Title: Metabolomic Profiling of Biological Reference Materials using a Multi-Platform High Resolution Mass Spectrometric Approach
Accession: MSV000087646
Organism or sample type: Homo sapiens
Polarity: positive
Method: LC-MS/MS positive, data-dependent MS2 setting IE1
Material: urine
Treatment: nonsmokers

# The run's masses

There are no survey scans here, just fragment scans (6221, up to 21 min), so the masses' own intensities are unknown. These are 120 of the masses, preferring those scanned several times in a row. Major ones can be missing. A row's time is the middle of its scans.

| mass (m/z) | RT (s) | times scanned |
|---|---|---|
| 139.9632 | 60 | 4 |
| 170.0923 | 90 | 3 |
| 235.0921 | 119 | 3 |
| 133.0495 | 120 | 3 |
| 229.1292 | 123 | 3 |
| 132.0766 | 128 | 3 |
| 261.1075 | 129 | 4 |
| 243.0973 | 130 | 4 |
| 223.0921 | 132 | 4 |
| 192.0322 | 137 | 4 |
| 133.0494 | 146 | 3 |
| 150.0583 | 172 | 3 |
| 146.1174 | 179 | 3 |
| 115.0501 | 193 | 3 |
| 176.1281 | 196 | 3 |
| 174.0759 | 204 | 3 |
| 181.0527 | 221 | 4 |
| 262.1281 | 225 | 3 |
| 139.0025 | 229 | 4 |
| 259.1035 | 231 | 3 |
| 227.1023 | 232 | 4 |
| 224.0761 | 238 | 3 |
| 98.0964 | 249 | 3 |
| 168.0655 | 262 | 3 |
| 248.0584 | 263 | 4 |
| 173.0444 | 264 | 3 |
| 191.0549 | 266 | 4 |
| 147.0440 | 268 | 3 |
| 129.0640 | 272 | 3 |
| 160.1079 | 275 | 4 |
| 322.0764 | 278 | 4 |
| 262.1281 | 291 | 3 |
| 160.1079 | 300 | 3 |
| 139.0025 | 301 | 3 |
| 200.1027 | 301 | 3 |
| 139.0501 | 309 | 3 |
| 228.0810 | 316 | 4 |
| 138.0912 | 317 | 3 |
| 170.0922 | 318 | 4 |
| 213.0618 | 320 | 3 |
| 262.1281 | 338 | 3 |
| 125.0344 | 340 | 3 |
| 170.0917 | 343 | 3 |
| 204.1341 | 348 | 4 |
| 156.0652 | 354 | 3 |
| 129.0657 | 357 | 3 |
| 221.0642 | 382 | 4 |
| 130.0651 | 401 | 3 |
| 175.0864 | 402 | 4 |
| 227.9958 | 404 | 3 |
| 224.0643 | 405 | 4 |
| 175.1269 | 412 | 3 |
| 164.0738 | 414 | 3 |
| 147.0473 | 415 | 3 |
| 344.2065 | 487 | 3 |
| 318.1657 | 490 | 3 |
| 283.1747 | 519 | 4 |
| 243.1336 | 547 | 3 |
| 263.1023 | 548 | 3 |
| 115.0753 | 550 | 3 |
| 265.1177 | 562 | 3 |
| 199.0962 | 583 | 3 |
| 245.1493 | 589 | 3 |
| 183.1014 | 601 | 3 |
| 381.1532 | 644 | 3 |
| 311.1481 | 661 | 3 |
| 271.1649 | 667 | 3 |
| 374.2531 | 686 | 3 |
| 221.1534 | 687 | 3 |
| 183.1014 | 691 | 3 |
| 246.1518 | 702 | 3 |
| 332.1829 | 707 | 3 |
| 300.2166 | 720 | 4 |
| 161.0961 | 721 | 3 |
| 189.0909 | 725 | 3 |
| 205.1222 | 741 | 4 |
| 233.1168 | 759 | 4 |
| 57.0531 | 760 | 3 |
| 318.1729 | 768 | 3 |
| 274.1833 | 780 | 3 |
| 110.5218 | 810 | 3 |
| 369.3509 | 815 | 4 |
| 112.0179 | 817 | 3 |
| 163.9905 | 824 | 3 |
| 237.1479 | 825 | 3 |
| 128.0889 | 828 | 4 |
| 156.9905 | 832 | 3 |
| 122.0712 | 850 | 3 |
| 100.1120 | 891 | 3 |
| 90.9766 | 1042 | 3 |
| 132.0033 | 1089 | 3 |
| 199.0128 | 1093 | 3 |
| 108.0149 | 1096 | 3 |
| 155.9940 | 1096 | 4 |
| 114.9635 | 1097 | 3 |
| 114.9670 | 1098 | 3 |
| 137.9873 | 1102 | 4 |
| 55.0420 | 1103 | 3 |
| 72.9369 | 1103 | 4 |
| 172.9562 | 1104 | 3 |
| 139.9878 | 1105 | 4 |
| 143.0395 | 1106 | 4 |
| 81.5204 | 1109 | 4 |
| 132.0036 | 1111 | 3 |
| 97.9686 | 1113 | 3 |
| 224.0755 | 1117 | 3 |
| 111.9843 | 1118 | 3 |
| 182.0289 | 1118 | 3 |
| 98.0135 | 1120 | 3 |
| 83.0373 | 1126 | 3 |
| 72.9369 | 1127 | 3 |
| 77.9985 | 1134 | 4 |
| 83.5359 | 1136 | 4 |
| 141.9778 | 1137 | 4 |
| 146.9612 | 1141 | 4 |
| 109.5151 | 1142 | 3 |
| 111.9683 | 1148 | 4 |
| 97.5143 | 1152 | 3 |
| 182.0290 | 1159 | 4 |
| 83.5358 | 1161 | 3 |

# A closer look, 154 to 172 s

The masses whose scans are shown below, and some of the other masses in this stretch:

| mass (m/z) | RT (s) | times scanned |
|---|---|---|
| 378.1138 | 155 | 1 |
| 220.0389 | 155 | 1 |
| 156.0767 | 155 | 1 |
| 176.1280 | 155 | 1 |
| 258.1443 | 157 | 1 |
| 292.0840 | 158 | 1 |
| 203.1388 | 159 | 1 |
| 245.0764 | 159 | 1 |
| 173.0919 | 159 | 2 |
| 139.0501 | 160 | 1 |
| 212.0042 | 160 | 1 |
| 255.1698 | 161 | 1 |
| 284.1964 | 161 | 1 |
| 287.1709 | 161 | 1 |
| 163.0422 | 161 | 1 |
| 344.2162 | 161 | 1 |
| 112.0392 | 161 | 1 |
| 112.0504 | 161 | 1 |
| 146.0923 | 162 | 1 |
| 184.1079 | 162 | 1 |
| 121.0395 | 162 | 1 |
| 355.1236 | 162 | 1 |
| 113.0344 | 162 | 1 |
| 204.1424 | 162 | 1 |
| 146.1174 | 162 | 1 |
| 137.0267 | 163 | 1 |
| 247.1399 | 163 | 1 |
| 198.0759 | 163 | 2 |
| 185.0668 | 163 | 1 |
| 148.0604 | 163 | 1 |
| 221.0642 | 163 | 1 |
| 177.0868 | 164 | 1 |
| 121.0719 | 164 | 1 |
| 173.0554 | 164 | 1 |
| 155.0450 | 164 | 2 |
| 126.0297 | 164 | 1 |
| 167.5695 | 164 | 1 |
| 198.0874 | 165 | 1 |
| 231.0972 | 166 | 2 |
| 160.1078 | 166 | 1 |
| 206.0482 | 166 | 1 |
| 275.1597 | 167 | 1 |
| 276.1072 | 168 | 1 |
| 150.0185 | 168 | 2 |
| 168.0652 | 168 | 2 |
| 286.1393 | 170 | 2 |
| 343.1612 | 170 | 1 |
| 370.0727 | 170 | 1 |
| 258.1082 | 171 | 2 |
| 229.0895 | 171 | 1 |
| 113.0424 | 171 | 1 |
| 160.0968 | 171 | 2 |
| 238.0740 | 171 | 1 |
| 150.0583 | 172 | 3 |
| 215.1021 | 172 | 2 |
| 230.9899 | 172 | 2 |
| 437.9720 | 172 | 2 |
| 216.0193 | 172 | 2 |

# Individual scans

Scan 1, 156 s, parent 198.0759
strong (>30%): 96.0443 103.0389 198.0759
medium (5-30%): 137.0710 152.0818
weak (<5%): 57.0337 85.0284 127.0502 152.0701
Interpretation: Ion formula C9H12NO4+; adduct and structure open. May be an in-source fragment.
Peak assignments:
- m/z 57.0337 C3H5O+
- m/z 85.0284 C4H5O2+
- m/z 96.0443 C5H6NO+
- m/z 103.0389 C4H7O3+ (loss of C5H5NO)
- m/z 152.0701 C8H10NO2+ (loss of CH2O2)
- m/z 198.0759 C9H12NO4+ precursor

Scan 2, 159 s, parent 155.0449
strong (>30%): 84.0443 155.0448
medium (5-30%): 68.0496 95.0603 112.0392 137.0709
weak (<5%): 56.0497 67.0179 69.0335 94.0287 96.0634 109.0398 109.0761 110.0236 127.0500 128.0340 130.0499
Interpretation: Ion formula C6H7N2O3+; adduct and structure open.
Peak assignments:
- m/z 56.0497 C3H6N+ (loss of C3HNO3)
- m/z 68.0496 C4H6N+ (loss of C2HNO3)
- m/z 69.0335 C4H5O+ (loss of C2H2N2O2)
- m/z 84.0443 C4H6NO+ (loss of C2HNO2)
- m/z 94.0287 C5H4NO+ (loss of CH3NO2)
- m/z 109.0398 C5H5N2O+ (loss of CH2O2)
- m/z 110.0236 C5H4NO2+ (loss of CH3NO)
- m/z 112.0392 C5H6NO2+ (loss of HNCO)
- m/z 127.0500 C5H7N2O2+ (loss of CO)
- m/z 128.0340 C5H6NO3+ (loss of HCN)
- m/z 155.0448 C6H7N2O3+ precursor
Structure candidates for C6H6N2O3 [M+H]+, most likely first:
- 2-(2,4-dioxo-1H-pyrimidin-5-yl)acetaldehyde, O=CCc1c[nH]c(=O)[nH]c1=O (0.11)
- something else (0.89)

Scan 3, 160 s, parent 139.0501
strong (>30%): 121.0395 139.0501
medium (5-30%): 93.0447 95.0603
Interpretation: Neutral formula C6H6N2O2 ([M+H]+); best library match Urocanic acid, SMILES [nH]1cnc(C=CC(=O)O)c1.
Peak assignments:
- m/z 93.0447 C5H5N2+ (loss of CH2O2)
- m/z 95.0603 C5H7N2+ (loss of CO2)
- m/z 121.0395 C6H5N2O+ (loss of H2O)
- m/z 139.0501 C6H7N2O2+ precursor

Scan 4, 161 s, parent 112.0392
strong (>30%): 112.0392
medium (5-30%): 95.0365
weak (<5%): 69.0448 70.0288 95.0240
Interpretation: Ion formula C5H6NO2+; adduct and structure open.
Peak assignments:
- m/z 70.0288 C3H4NO+ (loss of C2H2O)
- m/z 95.0365 C5H5NO+•
- m/z 112.0392 C5H6NO2+ precursor
Structure candidates for C5H5NO2 [M+H]+, most likely first:
- 1-oxidopyridin-1-ium-3-ol, [O-][n+]1cccc(O)c1 (0.14)
- [O-][n+]1ccc(O)cc1 (in silico) (0.05)
- N-pyran-4-ylidenehydroxylamine, ON=c1ccocc1 (0.05)
- something else (0.76)

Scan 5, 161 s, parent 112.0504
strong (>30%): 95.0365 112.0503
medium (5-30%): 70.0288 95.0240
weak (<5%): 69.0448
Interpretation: Ion C4H6N3O+, likely [M+H]+ of C4H5N3O; structure open.

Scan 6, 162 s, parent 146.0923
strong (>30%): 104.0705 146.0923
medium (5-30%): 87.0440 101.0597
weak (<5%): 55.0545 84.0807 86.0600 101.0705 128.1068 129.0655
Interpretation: Ion formula C5H12N3O2+; adduct and structure open. Likely class: Carboxylic acids and derivatives.
Peak assignments:
- m/z 86.0600 C4H8NO+ (loss of CH4N2O)
- m/z 87.0440 C4H7O2+ (loss of CH5N3)
- m/z 104.0705 C4H10NO2+ (loss of CH2N2)
- m/z 146.0923 C5H12N3O2+ precursor

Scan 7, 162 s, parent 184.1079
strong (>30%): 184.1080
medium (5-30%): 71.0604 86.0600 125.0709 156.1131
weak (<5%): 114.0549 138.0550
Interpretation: Ion C8H14N3O2+, likely [M+H]+ of C8H13N3O2; structure open.
Peak assignments:
- m/z 71.0604 C3H7N2+
- m/z 86.0600 C4H8NO+ (loss of C4H6N2O)
- m/z 125.0709 C6H9N2O+ (loss of C2H5NO)
- m/z 138.0550 C7H8NO2+ (loss of CH6N2)
- m/z 156.1131 C7H14N3O+ (loss of CO)
- m/z 184.1080 C8H14N3O2+ precursor

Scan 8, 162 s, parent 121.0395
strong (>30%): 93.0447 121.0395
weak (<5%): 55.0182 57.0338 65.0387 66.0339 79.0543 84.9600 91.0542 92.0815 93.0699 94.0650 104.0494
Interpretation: Elutes with scan 3, and together they fit one molecule, C6H6N2O2, as [M+H]+ there and [M+H-H2O]+ here. The ion is then C6H5N2O+.
Peak assignments:
- m/z 55.0182 C3H3O+ (loss of C3H2N2)
- m/z 65.0387 C5H5+ (loss of CN2O)
- m/z 66.0339 C4H4N+ (loss of C2HNO)
- m/z 93.0447 C5H5N2+ (loss of CO)
- m/z 121.0395 C6H5N2O+ precursor

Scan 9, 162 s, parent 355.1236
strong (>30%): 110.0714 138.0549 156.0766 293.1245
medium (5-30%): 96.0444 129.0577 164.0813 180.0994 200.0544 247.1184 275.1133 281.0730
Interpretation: Small ions: 164.0813 C8H10N3O+, 156.0766 C6H10N3O2+, 138.0549 C7H8NO2+, 110.0714 C5H8N3+, 96.0444 C5H6NO+. Often a marker: 110.0714 (histidine immonium); isomers are possible.

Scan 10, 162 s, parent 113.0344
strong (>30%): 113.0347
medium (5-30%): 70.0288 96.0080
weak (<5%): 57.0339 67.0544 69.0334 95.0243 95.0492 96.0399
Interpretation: Level 2: Uracil | C4H4N2O2 | [M+H]+ | O=c1cc[nH]c(=O)[nH]1. (Organoheterocyclic compounds / Diazines).
Peak assignments:
- m/z 70.0288 C3H4NO+ (loss of HNCO)
- m/z 95.0243 C4H3N2O+ (loss of H2O)
- m/z 96.0080 C4H2NO2+ (loss of NH3)
- m/z 113.0347 C4H5N2O2+ precursor

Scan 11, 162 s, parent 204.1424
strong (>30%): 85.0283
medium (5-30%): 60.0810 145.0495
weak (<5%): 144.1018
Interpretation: Best ion formula, uncertain: C9H19N2O3+. The selected precursor is its M+1 isotope peak.

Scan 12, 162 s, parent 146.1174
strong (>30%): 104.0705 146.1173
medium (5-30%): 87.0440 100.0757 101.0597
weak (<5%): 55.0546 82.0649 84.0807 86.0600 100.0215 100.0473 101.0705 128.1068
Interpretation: Ion formula C7H16NO2+; adduct and structure open.
Peak assignments:
- m/z 55.0546 C4H7+ (loss of C3H9NO2)
- m/z 86.0600 C4H8NO+ (loss of C3H8O)
- m/z 87.0440 C4H7O2+ (loss of C3H9N)
- m/z 100.0757 C5H10NO+ (loss of C2H6O)
- m/z 101.0597 C5H9O2+ (loss of C2H7N)
- m/z 104.0705 C4H10NO2+ (loss of C3H6)
- m/z 128.1068 C7H14NO+ (loss of H2O)
- m/z 146.1173 C7H16NO2+ precursor

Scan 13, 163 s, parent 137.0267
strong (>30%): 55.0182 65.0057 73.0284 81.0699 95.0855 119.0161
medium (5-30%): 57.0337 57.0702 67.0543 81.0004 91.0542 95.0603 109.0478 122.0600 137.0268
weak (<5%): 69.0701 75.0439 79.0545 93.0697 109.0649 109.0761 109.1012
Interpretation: [M+H]+ of C4H8O3S; best candidate, uncertain: 3-methylsulfinylpropanoic acid, C[S+]([O-])CCC(=O)O.
Peak assignments:
- m/z 55.0182 C3H3O+
- m/z 57.0337 C3H5O+ (loss of CH4O2S)
- m/z 57.0702 C4H9+ (loss of SO3)
- m/z 65.0057 CH5OS+ (loss of C3H4O2)
- m/z 73.0284 C3H5O2+ (loss of CH4OS)
- m/z 81.0004 CH5O2S+ (loss of C3H4O)
- m/z 119.0161 C4H7O2S+ (loss of H2O)
- m/z 137.0268 C4H9O3S+ precursor
Structure candidates for C4H8O3S [M+H]+, most likely first:
- 3-methylsulfinylpropanoic acid, C[S+]([O-])CCC(=O)O (0.69)
- something else (0.31)

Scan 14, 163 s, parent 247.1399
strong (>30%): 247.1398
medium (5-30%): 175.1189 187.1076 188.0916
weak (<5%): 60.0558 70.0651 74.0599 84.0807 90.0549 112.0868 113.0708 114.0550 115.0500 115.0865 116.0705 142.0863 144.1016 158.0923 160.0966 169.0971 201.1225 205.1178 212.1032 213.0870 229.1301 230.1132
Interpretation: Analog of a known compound (CCC(=O)NC(CCCN=C(N)N)C(=O)O); mass difference +15.9949, +O. Formula C9H18N4O4, [M+H]+. Suggests an extra oxygen (hydroxylated or oxidized form). Treat the relationship as a lead only.
Peak assignments:
- m/z 70.0651 C4H8N+
- m/z 74.0599 C3H8NO+
- m/z 90.0549 C3H8NO2+
- m/z 112.0868 C5H10N3+
- m/z 113.0708 C5H9N2O+
- m/z 115.0865 C5H11N2O+
- m/z 116.0705 C5H10NO2+
- m/z 142.0863 C7H12NO2+
- m/z 144.1016 C7H14NO2+
- m/z 158.0923 C6H12N3O2+ (loss of C3H7NO2)
- m/z 169.0971 C8H13N2O2+ (loss of CH6N2O2)
- m/z 175.1189 C6H15N4O2+ (loss of C3H4O2)
- m/z 187.1076 C8H15N2O3+ (loss of CH4N2O)
- m/z 188.0916 C8H14NO4+ (loss of CH5N3)
- m/z 205.1178 C8H17N2O4+ (loss of CH2N2)
- m/z 212.1032 C9H14N3O3+ (loss of H2O + NH3)
- m/z 229.1301 C9H17N4O3+ (loss of H2O)
- m/z 230.1132 C9H16N3O4+ (loss of NH3)
- m/z 247.1398 C9H19N4O4+ precursor

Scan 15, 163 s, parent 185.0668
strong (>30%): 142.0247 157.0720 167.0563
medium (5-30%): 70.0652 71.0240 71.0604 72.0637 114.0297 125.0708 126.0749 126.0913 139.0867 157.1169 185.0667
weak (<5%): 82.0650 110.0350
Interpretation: Ion C6H9N4O3+, likely [M+H]+ of C6H8N4O3; structure open.
Peak assignments:
- m/z 70.0652 C4H8N+
- m/z 71.0240 C2H3N2O+
- m/z 71.0604 C3H7N2+
- m/z 114.0297 C3H4N3O2+ (loss of C3H5NO)
- m/z 142.0247 C4H4N3O3+ (loss of C2H5N)
- m/z 157.0720 C5H9N4O2+ (loss of CO)
- m/z 167.0563 C6H7N4O2+ (loss of H2O)
- m/z 185.0667 C6H9N4O3+ precursor

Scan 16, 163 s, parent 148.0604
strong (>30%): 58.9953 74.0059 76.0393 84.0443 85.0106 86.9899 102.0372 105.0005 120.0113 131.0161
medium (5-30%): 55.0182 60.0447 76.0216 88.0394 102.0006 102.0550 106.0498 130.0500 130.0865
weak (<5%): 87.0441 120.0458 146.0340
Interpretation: [M+H]+ of C5H9NO4; best candidate, uncertain: glutamic acid, NC(CCC(=O)O)C(=O)O. Some main peaks are unassigned, so the spectrum may be mixed.

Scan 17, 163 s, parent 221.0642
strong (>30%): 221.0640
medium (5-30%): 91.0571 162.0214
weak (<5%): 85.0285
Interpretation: Ion formula C7H10N4NaO3+; adduct and structure open. Another ion of the same compound would help confirm this.

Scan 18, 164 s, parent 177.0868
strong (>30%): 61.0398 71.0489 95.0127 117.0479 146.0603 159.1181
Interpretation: Best ion formula, uncertain: C6H13N2O4+.
Peak assignments:
- m/z 71.0489 C4H7O+
- m/z 95.0127 C5H3O2+
Structure candidates for C6H12N2O4 [M+H]+, most likely first:
- [(4S,5R)-4-hydroxy-5-(hydroxymethyl)oxolan-2-yl]urea, NC(=O)NC1CC(O)C(CO)O1 (0.42)
- something else (0.58)

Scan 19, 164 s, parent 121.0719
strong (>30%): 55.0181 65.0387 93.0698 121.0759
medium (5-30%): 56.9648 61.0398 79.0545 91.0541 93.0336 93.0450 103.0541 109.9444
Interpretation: Unassigned.

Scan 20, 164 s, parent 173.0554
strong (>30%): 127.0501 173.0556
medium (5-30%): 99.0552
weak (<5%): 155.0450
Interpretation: Ion C6H9N2O4+, likely [M+H]+ of C6H8N2O4; structure open.
Peak assignments:
- m/z 99.0552 C4H7N2O+ (loss of C2H2O3)
- m/z 127.0501 C5H7N2O2+ (loss of CH2O2)
- m/z 155.0450 C6H7N2O3+ (loss of H2O)
- m/z 173.0556 C6H9N2O4+ precursor

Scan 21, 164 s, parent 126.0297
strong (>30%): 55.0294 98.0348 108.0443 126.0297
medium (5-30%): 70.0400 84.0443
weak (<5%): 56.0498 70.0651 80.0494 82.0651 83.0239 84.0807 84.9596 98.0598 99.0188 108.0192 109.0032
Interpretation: Ion C4H4N3O2+, likely [M+H]+ of C4H3N3O2; structure open.
Peak assignments:
- m/z 55.0294 C2H3N2+ (loss of C2HNO2)
- m/z 98.0348 C3H4N3O+ (loss of CO)
- m/z 99.0188 C3H3N2O2+ (loss of HCN)
- m/z 108.0192 C4H2N3O+ (loss of H2O)
- m/z 109.0032 C4HN2O2+ (loss of NH3)
- m/z 126.0297 C4H4N3O2+ precursor
Structure candidates for C4H3N3O2 [M+H]+, most likely first:
- 5-iminopyrimidine-2,4-dione, N=C1C=NC(=O)NC1=O (0.11)
- NC1=NC(=O)C(=O)N=C1 (in silico) (0.04)
- O=c1[nH]c2conc2[nH]1 (in silico) (0.03)
- 4,6-dihydroimidazo[4,5-d][1,3]oxazol-5-one, O=c1[nH]c2ncoc2[nH]1 (0.03)
- something else (0.79)

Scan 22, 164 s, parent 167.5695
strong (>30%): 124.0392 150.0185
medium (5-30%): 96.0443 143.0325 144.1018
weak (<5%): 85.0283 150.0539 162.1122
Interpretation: No annotation.

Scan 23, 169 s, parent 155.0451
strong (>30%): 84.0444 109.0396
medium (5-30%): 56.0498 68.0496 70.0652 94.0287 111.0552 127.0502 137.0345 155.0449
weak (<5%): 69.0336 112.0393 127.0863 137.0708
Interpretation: Ion C6H7N2O3+, likely [M+H]+ of C6H6N2O3; structure open.
Peak assignments:
- m/z 56.0498 C3H6N+ (loss of C3HNO3)
- m/z 68.0496 C4H6N+ (loss of C2HNO3)
- m/z 69.0336 C4H5O+ (loss of C2H2N2O2)
- m/z 84.0444 C4H6NO+ (loss of C2HNO2)
- m/z 94.0287 C5H4NO+ (loss of CH3NO2)
- m/z 109.0396 C5H5N2O+ (loss of CH2O2)
- m/z 111.0552 C5H7N2O+ (loss of CO2)
- m/z 112.0393 C5H6NO2+ (loss of HNCO)
- m/z 127.0502 C5H7N2O2+ (loss of CO)
- m/z 137.0345 C6H5N2O2+ (loss of H2O)
- m/z 155.0449 C6H7N2O3+ precursor

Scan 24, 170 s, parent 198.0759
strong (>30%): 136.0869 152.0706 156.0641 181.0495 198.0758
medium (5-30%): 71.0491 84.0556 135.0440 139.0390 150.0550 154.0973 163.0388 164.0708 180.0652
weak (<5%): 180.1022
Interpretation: Ion formula C9H12NO4+; adduct and structure open.

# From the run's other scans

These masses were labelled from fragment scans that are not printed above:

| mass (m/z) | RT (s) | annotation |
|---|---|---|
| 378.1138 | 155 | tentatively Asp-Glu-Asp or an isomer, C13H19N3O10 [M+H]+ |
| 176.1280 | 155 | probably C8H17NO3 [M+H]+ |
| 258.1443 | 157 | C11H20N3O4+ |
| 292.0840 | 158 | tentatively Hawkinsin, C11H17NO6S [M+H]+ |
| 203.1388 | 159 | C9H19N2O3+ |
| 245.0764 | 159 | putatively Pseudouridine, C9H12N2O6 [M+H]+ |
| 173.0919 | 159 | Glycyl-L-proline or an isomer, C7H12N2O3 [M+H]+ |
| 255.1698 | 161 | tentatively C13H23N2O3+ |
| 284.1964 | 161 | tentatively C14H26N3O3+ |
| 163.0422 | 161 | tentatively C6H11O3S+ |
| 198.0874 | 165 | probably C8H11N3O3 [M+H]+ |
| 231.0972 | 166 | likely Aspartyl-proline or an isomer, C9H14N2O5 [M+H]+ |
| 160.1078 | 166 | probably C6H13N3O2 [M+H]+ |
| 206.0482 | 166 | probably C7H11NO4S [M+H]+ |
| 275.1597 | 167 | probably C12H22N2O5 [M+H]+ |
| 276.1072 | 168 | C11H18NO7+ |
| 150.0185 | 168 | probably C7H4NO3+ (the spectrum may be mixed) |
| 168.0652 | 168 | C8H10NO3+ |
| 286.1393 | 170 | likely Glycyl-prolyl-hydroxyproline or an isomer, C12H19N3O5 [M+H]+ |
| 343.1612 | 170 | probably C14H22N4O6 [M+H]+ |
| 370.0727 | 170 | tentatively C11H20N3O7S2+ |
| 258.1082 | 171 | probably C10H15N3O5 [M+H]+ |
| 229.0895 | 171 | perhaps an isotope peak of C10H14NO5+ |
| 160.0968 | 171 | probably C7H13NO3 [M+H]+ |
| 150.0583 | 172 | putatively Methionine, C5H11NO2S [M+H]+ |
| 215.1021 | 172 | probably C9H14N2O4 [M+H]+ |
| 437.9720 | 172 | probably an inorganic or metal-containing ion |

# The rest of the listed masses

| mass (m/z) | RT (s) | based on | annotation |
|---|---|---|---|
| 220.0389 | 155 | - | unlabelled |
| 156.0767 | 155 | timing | probably [M+NH4]+ of the molecule that gives 139.0501 (putatively Urocanic acid) |
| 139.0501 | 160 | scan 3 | putatively Urocanic acid, C6H6N2O2 [M+H]+ |
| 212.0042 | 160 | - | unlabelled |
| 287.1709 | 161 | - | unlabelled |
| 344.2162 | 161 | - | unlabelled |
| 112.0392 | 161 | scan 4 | C5H6NO2+ |
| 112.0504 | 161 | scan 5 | probably C4H5N3O [M+H]+ |
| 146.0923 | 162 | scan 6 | C5H12N3O2+ |
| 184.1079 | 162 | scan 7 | probably C8H13N3O2 [M+H]+ |
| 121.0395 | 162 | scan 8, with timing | probably [M+H-H2O]+ of the molecule that gives 139.0501 (putatively Urocanic acid) |
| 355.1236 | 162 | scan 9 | unlabelled |
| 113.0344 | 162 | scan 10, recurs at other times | putatively Uracil, C4H4N2O2 [M+H]+ (perhaps background, or a peak's tail) |
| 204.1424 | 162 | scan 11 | perhaps an isotope peak of C9H19N2O3+ |
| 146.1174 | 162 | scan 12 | C7H16NO2+ |
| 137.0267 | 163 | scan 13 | tentatively 3-methylsulfinylpropanoic acid, C4H8O3S [M+H]+ |
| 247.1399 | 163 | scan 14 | probably C9H18N4O4 [M+H]+ |
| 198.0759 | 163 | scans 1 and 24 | C9H12NO4+ |
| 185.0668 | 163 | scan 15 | probably C6H8N4O3 [M+H]+ |
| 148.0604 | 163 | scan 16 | tentatively glutamic acid, C5H9NO4 [M+H]+ (the spectrum may be mixed) |
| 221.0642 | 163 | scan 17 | probably C7H10N4NaO3+ |
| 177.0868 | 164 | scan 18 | tentatively C6H13N2O4+ |
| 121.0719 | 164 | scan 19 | unlabelled |
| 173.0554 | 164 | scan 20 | probably C6H8N2O4 [M+H]+ |
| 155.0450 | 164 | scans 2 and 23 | probably C6H6N2O3 [M+H]+ |
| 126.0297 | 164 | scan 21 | probably C4H3N3O2 [M+H]+ |
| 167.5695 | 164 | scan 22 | unlabelled |
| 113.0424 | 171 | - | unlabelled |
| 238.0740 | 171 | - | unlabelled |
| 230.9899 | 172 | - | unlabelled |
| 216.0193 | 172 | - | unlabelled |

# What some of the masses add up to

- At 160 s, 3 masses probably come from one molecule, putatively Urocanic acid (C6H6N2O2): 139.0501 [M+H]+, 156.0767 [M+NH4]+ and 121.0395 [M+H-H2O]+.